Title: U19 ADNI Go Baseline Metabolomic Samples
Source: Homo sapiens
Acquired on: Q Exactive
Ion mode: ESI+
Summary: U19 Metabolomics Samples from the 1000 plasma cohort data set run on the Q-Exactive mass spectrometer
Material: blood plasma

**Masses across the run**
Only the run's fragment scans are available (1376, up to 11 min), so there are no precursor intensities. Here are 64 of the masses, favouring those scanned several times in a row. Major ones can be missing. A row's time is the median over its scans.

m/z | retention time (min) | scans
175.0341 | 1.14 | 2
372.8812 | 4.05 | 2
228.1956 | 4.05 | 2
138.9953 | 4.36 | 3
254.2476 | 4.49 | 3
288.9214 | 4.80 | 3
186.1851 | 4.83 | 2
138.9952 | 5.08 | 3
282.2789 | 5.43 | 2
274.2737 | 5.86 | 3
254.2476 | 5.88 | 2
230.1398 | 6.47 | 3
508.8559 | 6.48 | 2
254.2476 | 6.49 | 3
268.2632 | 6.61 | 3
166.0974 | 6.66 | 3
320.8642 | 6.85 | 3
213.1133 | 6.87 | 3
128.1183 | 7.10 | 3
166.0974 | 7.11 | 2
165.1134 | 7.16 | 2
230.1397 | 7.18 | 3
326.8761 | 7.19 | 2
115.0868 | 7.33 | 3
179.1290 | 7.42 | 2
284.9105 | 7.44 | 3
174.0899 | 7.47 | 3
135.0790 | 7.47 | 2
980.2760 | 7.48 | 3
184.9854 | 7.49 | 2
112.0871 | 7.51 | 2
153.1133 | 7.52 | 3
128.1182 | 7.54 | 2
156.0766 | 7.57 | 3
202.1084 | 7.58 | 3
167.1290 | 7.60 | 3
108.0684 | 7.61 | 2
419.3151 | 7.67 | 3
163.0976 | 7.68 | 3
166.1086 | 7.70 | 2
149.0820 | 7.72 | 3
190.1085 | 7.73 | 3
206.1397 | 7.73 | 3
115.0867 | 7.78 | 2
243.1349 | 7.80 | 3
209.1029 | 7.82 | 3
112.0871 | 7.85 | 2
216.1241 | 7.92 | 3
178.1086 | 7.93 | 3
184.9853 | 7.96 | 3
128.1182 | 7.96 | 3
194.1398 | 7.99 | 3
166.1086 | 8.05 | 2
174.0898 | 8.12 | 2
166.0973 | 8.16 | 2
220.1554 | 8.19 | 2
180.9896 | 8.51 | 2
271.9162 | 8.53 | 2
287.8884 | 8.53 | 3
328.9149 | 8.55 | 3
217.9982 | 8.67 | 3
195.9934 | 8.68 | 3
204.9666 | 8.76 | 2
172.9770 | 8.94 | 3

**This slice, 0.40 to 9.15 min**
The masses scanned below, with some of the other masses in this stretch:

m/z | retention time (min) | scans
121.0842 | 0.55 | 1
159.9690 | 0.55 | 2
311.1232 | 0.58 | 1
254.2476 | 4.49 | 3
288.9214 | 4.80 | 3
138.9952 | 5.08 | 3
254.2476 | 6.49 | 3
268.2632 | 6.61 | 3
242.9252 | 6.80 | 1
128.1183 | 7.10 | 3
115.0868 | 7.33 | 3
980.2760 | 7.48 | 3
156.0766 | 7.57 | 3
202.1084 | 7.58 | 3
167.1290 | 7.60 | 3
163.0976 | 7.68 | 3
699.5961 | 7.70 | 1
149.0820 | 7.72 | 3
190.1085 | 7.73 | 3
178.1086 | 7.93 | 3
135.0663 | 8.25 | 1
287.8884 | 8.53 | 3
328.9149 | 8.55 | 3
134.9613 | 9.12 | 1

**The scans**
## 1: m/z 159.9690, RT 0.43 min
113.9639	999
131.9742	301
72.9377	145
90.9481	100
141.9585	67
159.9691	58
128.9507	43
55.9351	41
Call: Reads as inorganic or metal-containing ion. Estimated probability 0.80.

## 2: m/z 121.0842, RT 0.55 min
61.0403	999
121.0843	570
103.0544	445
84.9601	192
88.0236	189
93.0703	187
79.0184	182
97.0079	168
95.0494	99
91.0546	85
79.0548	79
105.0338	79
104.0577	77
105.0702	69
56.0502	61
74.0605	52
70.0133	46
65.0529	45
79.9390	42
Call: Tentative composition C8H10N+. The selected precursor is its M+1 isotope peak.

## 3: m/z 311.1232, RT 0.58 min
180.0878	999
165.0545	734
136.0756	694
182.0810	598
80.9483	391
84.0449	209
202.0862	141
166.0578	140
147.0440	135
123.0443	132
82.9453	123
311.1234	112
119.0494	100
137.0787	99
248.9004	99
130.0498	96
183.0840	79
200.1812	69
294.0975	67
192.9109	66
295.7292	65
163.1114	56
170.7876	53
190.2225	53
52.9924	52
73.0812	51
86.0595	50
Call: Glutamyltyrosine, NC(CCC(=O)NC(Cc1ccc(O)cc1)C(=O)O)C(=O)O; C14H18N2O6, [M+H]+. No standard was run. Estimated probability 0.90. Likely class: Carboxylic acids and derivatives.
Possible structures for C14H18N2O6 [M+H]+ (probability):
Glutamyltyrosine, NC(CCC(=O)NC(Cc1ccc(O)cc1)C(=O)O)C(=O)O: 0.90
none of these: 0.10
Peaks:
311.1234: C14H19N2O6+ (precursor)
294.0975: C14H16NO6+ (NH3 lost)
202.0862: C12H12NO2+ (C2H7NO4 lost)
182.0810: C9H12NO3+ (C5H7NO3 lost)
165.0545: C9H9O3+ (C5H10N2O3 lost)
163.1114: C11H15O+ (C3H4N2O5 lost)
147.0440: C9H7O2+ (C5H12N2O4 lost)
136.0756: C8H10NO+ tyrosine immonium
130.0498: C5H8NO3+ (C9H11NO3 lost)
123.0443: C7H7O2+ (C7H12N2O4 lost)
119.0494: C8H7O+ (C6H12N2O5 lost)
86.0595: C4H8NO+
84.0449: C4H6NO+

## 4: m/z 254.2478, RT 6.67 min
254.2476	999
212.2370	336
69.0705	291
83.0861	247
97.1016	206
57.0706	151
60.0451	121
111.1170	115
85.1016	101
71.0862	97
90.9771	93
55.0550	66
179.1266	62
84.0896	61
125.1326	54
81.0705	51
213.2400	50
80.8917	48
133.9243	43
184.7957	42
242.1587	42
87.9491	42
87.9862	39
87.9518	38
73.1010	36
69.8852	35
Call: C16H32NO+; most likely C16H31NO as [M+H]+. No structure assigned. Estimated probability 0.79.
Peaks:
254.2476: C16H32NO+ (precursor)
212.2370: C14H30N+ (C2H2O lost)
125.1326: C9H17+ (C7H15NO lost)
111.1170: C8H15+ (C8H17NO lost)
97.1016: C7H13+ (C9H19NO lost)
85.1016: C6H13+ (C10H19NO lost)
83.0861: C6H11+ (C10H21NO lost)
81.0705: C6H9+ (C10H23NO lost)
73.1010: C5H13+ (C11H19NO lost)
71.0862: C5H11+ (C11H21NO lost)
69.0705: C5H9+ (C11H23NO lost)
60.0451: C2H6NO+ (C14H26 lost)
57.0706: C4H9+ (C12H23NO lost)
55.0550: C4H7+ (C12H25NO lost)

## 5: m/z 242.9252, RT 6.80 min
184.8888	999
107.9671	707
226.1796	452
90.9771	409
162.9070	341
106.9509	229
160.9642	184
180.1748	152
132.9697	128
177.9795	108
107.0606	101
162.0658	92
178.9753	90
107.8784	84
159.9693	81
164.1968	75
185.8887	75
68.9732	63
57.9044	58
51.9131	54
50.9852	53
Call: Reads as inorganic or metal-containing ion. Estimated probability 0.80.

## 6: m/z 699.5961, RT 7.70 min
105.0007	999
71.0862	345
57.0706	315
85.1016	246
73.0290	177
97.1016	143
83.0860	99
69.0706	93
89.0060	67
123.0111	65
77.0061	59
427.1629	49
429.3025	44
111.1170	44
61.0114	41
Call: C42H83O5S+; most likely C42H82O5S as [M+H]+. No structure assigned. Estimated probability 0.89.
Peaks:
429.3025: C24H45O4S+
123.0111: C3H7O3S+
111.1170: C8H15+
105.0007: C3H5O2S+
97.1016: C7H13+
89.0060: C3H5OS+
85.1016: C6H13+
83.0860: C6H11+
77.0061: C2H5OS+
73.0290: C3H5O2+
71.0862: C5H11+
69.0706: C5H9+
61.0114: C2H5S+
57.0706: C4H9+

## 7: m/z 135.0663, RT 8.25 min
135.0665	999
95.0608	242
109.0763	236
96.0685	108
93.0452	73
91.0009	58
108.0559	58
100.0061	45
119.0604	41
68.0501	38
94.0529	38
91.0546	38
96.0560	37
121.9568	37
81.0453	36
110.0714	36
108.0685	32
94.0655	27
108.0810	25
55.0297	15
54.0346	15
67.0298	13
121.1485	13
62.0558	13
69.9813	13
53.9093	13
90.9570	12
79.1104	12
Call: Tentative composition C6H7N4+.

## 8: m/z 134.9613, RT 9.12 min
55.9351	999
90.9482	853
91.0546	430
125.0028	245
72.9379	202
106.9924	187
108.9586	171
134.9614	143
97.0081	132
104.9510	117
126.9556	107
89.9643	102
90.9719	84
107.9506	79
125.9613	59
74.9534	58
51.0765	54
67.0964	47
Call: Probably not a sample metabolite as such: iron adduct ion, FeCH5NO3+. Estimated probability 0.97.

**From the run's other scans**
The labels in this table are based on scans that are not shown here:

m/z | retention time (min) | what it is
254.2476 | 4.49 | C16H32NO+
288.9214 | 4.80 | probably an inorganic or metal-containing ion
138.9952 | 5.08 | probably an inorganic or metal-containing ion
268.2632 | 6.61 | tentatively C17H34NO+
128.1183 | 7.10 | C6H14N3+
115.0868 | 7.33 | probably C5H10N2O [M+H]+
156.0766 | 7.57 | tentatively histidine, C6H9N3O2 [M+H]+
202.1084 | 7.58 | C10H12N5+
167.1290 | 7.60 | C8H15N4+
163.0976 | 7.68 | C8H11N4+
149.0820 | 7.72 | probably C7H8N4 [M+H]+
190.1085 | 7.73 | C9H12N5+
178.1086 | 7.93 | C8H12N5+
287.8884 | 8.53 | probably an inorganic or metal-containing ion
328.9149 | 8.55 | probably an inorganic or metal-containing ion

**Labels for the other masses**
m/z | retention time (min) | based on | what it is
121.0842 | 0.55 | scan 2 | perhaps an isotope peak of C8H10N+
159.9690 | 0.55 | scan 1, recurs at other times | probably an inorganic or metal-containing ion (perhaps background, or a peak's tail)
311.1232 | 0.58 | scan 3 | Glutamyltyrosine, C14H18N2O6 [M+H]+
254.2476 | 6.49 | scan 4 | probably C16H31NO [M+H]+
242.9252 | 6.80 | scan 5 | probably an inorganic or metal-containing ion
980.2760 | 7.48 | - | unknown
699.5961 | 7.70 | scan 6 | probably C42H82O5S [M+H]+
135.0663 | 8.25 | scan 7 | tentatively C6H7N4+
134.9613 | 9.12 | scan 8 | probably an iron adduct ion